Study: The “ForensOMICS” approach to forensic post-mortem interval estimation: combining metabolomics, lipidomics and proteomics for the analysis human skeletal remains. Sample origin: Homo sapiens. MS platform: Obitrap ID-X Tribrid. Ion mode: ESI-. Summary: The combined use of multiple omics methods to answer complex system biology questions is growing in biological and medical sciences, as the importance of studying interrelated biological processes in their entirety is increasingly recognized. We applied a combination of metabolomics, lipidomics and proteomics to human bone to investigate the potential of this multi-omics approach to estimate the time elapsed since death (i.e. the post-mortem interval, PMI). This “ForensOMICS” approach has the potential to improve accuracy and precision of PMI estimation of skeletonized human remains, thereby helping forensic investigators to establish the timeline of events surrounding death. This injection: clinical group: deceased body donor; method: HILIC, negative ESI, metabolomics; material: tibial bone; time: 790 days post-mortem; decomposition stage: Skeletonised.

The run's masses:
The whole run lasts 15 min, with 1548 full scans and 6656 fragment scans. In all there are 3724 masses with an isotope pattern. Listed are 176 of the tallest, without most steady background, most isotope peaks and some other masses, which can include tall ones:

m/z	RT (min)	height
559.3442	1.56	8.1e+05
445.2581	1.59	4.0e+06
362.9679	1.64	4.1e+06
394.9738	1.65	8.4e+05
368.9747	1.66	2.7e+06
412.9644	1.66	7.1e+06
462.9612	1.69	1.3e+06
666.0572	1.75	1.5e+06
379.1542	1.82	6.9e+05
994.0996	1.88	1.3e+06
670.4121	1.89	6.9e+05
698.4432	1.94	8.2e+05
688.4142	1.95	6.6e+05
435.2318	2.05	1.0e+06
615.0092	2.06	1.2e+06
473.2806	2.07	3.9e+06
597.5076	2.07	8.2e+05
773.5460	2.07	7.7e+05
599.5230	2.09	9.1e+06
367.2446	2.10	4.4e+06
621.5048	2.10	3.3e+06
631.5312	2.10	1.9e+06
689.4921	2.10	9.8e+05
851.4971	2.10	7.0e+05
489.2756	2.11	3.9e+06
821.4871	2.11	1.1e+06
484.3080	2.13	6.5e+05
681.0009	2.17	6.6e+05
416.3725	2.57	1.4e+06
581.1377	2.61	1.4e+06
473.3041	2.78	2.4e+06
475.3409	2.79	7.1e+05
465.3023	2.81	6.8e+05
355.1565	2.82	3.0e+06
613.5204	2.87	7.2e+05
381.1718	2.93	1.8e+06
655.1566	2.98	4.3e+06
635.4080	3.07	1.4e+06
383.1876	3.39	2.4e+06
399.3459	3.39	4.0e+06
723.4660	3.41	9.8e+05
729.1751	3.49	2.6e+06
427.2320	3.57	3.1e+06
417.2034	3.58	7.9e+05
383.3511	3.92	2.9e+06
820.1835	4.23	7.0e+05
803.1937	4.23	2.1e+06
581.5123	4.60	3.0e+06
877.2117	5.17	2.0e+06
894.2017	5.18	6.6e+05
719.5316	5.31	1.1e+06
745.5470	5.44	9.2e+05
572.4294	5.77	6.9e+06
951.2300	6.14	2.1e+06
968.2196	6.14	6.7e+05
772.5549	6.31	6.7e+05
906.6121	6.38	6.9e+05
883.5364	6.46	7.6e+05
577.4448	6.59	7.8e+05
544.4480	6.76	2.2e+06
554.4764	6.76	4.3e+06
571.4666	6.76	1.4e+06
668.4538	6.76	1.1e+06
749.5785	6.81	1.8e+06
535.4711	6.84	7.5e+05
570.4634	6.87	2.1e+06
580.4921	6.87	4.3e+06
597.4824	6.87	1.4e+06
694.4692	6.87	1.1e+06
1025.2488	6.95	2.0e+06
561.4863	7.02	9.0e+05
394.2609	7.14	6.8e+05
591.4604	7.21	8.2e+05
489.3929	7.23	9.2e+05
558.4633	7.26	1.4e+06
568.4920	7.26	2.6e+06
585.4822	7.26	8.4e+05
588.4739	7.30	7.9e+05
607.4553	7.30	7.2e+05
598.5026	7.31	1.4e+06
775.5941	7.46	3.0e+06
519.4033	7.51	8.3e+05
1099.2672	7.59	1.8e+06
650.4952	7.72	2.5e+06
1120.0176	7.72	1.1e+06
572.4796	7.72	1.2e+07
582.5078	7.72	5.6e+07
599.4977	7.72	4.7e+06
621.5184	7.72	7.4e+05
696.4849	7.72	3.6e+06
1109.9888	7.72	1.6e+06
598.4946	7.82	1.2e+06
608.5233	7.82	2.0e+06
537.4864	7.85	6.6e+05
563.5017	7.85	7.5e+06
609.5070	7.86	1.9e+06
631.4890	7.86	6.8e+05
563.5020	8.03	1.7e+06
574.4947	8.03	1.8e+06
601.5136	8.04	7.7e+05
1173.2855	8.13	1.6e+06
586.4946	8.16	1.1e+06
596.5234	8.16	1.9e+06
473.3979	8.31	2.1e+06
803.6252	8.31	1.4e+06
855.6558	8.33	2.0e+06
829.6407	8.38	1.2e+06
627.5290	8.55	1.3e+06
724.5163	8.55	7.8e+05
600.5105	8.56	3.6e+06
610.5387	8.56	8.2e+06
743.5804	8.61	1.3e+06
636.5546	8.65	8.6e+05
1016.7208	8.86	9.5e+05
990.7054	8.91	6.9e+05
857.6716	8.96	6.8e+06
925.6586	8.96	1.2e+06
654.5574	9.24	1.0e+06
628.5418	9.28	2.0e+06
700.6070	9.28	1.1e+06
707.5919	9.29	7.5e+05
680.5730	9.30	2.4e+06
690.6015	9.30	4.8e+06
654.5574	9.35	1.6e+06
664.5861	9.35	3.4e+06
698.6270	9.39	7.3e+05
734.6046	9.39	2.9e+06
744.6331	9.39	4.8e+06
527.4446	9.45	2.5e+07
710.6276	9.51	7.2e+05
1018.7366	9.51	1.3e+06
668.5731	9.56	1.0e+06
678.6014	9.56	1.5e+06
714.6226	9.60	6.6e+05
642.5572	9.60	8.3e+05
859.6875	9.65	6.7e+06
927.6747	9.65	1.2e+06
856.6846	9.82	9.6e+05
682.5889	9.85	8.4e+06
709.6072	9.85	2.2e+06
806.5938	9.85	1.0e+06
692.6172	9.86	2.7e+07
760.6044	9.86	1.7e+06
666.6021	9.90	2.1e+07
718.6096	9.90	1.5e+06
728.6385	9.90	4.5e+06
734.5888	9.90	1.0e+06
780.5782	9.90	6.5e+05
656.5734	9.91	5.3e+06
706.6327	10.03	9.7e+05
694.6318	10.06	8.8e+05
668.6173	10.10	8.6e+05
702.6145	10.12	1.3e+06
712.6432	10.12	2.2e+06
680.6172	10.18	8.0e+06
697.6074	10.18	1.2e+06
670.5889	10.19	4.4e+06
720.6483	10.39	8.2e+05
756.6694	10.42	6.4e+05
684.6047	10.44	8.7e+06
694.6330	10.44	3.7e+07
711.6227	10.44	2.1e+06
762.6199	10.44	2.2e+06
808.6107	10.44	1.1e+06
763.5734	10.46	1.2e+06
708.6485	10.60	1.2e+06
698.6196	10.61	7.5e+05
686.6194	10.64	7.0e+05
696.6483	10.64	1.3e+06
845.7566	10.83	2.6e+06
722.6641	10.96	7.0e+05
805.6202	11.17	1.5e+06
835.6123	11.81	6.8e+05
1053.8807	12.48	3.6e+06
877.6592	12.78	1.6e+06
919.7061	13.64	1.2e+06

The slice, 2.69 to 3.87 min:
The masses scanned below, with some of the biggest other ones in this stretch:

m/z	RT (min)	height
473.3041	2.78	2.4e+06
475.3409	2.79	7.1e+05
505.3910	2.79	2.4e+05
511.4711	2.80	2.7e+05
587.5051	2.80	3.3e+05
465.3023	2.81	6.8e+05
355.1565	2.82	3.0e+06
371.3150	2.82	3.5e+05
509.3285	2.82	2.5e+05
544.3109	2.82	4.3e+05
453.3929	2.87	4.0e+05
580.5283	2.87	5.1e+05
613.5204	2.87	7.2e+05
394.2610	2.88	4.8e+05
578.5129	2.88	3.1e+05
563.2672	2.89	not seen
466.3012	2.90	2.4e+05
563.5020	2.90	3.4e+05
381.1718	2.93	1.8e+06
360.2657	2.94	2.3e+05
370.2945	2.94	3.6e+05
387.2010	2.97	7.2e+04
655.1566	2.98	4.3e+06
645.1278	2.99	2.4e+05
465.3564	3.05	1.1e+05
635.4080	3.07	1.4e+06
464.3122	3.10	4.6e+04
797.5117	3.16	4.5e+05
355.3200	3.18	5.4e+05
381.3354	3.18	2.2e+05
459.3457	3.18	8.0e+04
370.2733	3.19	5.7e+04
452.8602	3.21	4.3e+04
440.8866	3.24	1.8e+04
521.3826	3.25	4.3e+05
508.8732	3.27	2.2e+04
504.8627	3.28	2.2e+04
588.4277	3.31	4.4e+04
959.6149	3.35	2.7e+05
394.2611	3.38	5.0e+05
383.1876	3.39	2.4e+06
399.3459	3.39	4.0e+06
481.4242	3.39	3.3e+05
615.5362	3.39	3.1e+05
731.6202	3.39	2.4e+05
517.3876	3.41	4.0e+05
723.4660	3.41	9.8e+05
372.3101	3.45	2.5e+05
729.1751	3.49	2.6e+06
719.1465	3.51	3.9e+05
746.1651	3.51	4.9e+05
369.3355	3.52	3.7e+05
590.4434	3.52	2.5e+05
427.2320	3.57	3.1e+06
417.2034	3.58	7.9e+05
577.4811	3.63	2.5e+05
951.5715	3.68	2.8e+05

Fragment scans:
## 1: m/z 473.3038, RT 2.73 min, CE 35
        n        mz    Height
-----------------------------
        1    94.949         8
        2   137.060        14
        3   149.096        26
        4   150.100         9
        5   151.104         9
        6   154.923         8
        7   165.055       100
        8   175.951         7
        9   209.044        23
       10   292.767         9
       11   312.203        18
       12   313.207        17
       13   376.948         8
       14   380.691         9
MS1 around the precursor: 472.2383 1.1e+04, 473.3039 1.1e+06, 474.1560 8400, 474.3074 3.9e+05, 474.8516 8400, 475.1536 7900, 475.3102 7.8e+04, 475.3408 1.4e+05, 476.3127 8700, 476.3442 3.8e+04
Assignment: Likely formula C32H42O3 ([M-H]-, ion C32H41O3-). Likely class: Benzene and substituted derivatives. This scan alone may not settle the call.
Ranked candidates for C32H42O3 [M-H]-: CC(C)(C)c1ccc(O)c(Cc2cc(C(C)(C)C)cc(Cc3cc(C(C)(C)C)ccc3O)c2O)c1: 0.44; CC(C)(C)c1ccc(Cc2cc(C(C)(C)C)cc(Cc3ccc(C(C)(C)C)cc3O)c2O)c(O)c1: 0.08; not listed: 0.48
Assigned peaks: 165.055 C9H9O3-; 149.096 C10H13O-; 137.060 C8H9O2-

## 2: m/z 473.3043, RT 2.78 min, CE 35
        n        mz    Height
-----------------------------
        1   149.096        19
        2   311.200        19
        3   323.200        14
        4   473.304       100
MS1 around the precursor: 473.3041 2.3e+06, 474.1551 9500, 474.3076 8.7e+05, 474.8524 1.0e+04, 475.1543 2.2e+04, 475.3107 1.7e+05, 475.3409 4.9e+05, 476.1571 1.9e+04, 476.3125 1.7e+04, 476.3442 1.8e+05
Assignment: Ion formula C32H41O3-; adduct and structure open. Likely class: Benzene and substituted derivatives.
Assigned peaks: 473.304 C32H41O3- (precursor); 323.200 C22H27O2-; 311.200 C21H27O2-; 149.096 C10H13O-

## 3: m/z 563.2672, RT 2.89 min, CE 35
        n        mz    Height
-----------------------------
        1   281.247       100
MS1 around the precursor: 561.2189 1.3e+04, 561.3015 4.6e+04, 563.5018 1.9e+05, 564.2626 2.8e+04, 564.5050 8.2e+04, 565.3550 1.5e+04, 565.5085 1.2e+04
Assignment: Ranked ion formulas (unconfirmed): C30H43O8S- 0.15.

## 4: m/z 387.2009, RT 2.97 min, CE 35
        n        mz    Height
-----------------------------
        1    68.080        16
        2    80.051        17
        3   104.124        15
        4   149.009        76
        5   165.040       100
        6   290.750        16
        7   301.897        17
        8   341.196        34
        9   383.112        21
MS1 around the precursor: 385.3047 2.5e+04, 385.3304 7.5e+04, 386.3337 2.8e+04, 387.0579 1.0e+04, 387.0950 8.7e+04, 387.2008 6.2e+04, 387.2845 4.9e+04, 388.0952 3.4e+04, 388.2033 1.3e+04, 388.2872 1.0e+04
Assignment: Ranked ion formulas (unconfirmed): C19H31O8- 0.64. Assuming C19H31O8-: peaks explained: 341.196 C18H29O6-, 165.040 C5H9O6-, 149.009 C4H5O6-. Precursor loses CH2O2 to 341.196. The spectrum may be mixed.

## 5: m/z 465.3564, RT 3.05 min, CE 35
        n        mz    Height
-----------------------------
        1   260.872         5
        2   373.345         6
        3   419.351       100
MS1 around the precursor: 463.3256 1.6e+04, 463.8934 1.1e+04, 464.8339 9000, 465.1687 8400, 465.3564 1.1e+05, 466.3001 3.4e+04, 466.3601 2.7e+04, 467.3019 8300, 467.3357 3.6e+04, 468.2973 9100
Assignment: Ion formula C28H49O5-; adduct and structure open. Another ion of the same compound would help confirm this.
Assigned peaks: 419.351 C27H47O3-; 373.345 C26H45O-

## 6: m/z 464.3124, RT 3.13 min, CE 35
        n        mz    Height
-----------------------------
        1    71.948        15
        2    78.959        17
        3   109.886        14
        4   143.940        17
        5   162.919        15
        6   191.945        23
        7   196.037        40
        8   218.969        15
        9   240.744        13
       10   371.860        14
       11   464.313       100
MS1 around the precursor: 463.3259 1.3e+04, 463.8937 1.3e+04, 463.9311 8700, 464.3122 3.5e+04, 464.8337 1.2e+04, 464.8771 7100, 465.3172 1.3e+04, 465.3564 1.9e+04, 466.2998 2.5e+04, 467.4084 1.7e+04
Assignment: Ion formula C23H47NO6P-; adduct and structure open. This scan alone may not settle the call. The spectrum may be mixed.

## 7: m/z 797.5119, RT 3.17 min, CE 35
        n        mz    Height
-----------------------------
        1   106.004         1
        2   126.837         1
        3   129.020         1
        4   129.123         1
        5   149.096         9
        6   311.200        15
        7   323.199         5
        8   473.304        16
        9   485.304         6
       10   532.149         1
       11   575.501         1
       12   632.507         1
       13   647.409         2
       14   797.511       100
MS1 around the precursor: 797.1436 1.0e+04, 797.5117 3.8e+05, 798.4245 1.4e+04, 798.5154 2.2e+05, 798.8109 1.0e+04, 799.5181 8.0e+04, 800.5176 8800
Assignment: Ion formula probably C54H69O5-. Likely class: Benzene and substituted derivatives.
Assigned peaks: 797.511 C54H69O5- (precursor); 647.409 C44H55O4-; 485.304 C33H41O3-; 473.304 C32H41O3-; 323.199 C22H27O2-; 311.200 C21H27O2-; 149.096 C10H13O-; 129.020 C5H5O4-

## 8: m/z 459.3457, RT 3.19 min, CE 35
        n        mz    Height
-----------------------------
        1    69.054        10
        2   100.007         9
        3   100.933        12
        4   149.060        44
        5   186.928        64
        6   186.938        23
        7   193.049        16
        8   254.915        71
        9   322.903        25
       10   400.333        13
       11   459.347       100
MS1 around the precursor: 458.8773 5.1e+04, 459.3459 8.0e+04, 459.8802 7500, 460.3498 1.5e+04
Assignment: Ion formula C29H47O4-; adduct and structure open. Some main peaks are unassigned, so the spectrum may be mixed.

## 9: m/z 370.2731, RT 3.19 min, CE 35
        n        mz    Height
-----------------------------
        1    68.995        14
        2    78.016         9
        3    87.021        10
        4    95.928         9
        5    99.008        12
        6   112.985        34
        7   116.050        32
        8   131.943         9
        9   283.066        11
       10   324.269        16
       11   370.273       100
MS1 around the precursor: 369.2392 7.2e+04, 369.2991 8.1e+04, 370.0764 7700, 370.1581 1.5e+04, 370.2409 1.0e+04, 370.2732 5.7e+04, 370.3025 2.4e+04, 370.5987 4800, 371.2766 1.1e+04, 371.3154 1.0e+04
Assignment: Ion formula probably C24H36NO2-. This scan alone may not settle the call. The spectrum may be mixed.

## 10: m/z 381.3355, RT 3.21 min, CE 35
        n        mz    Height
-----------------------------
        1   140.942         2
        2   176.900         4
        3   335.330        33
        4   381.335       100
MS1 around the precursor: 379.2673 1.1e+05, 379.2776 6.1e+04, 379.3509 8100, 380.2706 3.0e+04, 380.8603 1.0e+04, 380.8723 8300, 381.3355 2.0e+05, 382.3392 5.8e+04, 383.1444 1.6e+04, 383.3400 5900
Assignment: Ion formula probably C24H45O3-.
Assigned peaks: 381.335 C24H45O3- (precursor); 335.330 C23H43O-

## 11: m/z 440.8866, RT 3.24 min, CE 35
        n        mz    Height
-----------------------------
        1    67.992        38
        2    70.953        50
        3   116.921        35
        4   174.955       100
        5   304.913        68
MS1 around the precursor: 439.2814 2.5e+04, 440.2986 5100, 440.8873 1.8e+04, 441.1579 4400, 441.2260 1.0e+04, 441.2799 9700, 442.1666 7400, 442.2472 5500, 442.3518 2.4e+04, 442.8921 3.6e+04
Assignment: Reads as inorganic or metal-containing ion. The spectrum may be mixed.

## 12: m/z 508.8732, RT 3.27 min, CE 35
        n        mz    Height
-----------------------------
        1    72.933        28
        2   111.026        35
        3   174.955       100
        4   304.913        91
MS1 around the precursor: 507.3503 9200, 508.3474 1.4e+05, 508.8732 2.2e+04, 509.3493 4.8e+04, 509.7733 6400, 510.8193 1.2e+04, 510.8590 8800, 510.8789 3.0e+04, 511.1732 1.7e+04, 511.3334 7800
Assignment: Reads as inorganic or metal-containing ion. The spectrum may be mixed.

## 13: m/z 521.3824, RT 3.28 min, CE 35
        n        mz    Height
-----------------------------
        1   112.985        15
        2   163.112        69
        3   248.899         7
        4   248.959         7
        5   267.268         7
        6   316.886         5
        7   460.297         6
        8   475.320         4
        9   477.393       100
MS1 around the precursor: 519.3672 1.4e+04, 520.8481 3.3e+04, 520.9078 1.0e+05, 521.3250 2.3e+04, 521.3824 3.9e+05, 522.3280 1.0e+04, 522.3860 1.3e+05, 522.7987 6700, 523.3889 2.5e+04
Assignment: Ion formula probably C31H53O6-.
Assigned peaks: 477.393 C30H53O4-; 267.268 C18H35O-; 163.112 C11H15O-

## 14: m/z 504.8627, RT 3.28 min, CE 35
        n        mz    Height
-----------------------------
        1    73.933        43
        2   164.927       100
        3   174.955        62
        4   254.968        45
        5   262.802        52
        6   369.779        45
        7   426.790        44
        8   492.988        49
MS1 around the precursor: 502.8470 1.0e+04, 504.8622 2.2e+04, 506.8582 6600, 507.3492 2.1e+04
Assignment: Reads as inorganic or metal-containing ion.

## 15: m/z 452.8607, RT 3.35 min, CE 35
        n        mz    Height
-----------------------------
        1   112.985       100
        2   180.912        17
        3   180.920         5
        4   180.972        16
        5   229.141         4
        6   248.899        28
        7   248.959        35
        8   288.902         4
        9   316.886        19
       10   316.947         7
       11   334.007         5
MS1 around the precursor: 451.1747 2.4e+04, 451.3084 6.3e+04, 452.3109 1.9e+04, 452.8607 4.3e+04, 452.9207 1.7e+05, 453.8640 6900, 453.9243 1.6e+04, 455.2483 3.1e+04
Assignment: Reads as inorganic or metal-containing ion. The spectrum may be mixed.

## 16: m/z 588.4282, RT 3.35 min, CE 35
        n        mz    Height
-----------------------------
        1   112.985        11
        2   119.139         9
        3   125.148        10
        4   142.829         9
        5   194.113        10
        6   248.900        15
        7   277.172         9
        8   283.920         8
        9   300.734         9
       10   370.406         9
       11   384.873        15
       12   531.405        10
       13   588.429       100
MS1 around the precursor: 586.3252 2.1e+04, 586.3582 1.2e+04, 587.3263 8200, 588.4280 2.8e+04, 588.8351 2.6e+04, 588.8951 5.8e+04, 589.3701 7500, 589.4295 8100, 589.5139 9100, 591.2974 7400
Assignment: Ion formula C32H62NO6S-; adduct and structure open. This scan alone may not settle the call. The spectrum may be mixed.

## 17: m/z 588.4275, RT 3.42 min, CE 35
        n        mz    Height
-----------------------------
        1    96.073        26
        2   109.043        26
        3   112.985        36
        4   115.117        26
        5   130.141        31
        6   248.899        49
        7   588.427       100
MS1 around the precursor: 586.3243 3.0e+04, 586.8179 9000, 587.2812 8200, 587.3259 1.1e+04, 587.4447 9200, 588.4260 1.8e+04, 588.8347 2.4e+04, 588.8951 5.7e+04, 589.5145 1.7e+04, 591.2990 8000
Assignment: Ion formula C32H62NO6S-; adduct and structure open. This scan alone may not settle the call. Some main peaks are unassigned, so the spectrum may be mixed. The spectrum may be mixed.

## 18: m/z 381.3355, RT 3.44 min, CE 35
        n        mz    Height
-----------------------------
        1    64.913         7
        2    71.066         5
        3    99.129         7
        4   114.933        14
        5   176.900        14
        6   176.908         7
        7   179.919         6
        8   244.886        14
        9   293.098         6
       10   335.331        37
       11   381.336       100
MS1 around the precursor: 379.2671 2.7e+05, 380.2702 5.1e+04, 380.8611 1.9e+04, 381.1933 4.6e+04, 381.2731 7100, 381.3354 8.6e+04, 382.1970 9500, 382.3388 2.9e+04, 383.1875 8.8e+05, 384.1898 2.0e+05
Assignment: Ion formula probably C24H45O3-. This scan alone may not settle the call.

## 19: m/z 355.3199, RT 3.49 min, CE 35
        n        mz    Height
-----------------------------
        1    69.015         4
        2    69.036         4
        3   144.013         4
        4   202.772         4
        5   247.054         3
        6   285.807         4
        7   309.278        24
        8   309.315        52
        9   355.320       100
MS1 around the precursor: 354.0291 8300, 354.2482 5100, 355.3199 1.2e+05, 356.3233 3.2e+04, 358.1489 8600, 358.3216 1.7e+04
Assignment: Ion formula probably C22H43O3-.
Assigned peaks: 355.320 C22H43O3- (precursor); 309.315 C21H41O-; 309.278 C20H37O2-; 69.036 C4H5O-

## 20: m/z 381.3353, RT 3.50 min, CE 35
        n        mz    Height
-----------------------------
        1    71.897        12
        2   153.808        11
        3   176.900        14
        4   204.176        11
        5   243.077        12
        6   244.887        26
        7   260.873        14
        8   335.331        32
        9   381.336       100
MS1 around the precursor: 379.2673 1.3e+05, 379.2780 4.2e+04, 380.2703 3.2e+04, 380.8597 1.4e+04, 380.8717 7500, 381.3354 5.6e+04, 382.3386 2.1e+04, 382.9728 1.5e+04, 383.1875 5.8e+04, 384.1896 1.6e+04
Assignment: Ion formula probably C24H45O3-. This scan alone may not settle the call.

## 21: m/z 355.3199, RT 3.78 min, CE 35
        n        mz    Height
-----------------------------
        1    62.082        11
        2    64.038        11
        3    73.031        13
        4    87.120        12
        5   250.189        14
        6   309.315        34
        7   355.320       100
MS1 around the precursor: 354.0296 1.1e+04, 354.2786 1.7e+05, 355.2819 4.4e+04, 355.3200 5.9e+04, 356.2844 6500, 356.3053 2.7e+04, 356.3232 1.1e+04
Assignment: Ion formula probably C22H43O3-.

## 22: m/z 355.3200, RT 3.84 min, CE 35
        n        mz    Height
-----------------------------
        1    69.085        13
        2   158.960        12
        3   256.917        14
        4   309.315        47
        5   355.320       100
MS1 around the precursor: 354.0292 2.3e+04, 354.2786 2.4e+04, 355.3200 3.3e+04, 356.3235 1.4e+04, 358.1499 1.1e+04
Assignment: Ion formula probably C22H43O3-. Likely class: Fatty Acyls.
Assigned peaks: 355.320 C22H43O3- (precursor); 309.315 C21H41O-

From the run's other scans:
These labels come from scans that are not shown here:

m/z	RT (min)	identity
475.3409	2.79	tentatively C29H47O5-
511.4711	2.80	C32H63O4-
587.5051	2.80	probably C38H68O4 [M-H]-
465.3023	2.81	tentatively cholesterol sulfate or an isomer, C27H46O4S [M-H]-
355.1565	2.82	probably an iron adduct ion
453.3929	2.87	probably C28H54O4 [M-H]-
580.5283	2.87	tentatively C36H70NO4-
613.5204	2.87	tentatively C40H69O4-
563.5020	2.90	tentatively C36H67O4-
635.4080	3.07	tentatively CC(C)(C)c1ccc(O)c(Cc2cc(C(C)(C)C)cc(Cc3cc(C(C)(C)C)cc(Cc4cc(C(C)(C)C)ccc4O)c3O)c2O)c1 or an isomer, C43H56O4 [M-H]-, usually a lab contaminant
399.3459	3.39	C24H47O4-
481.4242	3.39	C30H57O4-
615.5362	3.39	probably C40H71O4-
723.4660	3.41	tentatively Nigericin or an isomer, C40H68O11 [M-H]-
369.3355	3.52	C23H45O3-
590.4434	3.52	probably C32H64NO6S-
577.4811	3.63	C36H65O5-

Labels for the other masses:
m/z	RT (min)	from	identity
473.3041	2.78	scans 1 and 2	probably C32H42O3 [M-H]-
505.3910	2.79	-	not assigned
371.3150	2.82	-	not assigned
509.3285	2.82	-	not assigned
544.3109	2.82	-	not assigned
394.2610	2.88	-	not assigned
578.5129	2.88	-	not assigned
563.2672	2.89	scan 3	not assigned
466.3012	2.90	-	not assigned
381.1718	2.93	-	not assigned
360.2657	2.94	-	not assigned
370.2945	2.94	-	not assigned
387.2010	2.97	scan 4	not assigned
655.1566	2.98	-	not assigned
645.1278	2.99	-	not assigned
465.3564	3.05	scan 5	probably C28H49O5-
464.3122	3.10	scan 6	probably C23H47NO6P- (the spectrum may be mixed)
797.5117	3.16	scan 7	tentatively C54H69O5-
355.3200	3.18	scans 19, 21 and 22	tentatively C22H43O3-
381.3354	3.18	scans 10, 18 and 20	tentatively C24H45O3-
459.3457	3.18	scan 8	probably C29H47O4- (the spectrum may be mixed)
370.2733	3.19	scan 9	tentatively C24H36NO2- (the spectrum may be mixed)
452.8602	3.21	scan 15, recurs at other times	probably an inorganic or metal-containing ion (perhaps background, or a peak's tail)
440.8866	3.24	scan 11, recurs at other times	probably an inorganic or metal-containing ion (perhaps background, or a peak's tail)
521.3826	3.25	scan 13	tentatively C31H53O6-
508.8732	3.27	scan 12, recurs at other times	probably an inorganic or metal-containing ion (perhaps background, or a peak's tail)
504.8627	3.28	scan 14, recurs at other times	probably an inorganic or metal-containing ion (perhaps background, or a peak's tail)
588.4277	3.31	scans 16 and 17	probably C32H62NO6S- (the spectrum may be mixed)
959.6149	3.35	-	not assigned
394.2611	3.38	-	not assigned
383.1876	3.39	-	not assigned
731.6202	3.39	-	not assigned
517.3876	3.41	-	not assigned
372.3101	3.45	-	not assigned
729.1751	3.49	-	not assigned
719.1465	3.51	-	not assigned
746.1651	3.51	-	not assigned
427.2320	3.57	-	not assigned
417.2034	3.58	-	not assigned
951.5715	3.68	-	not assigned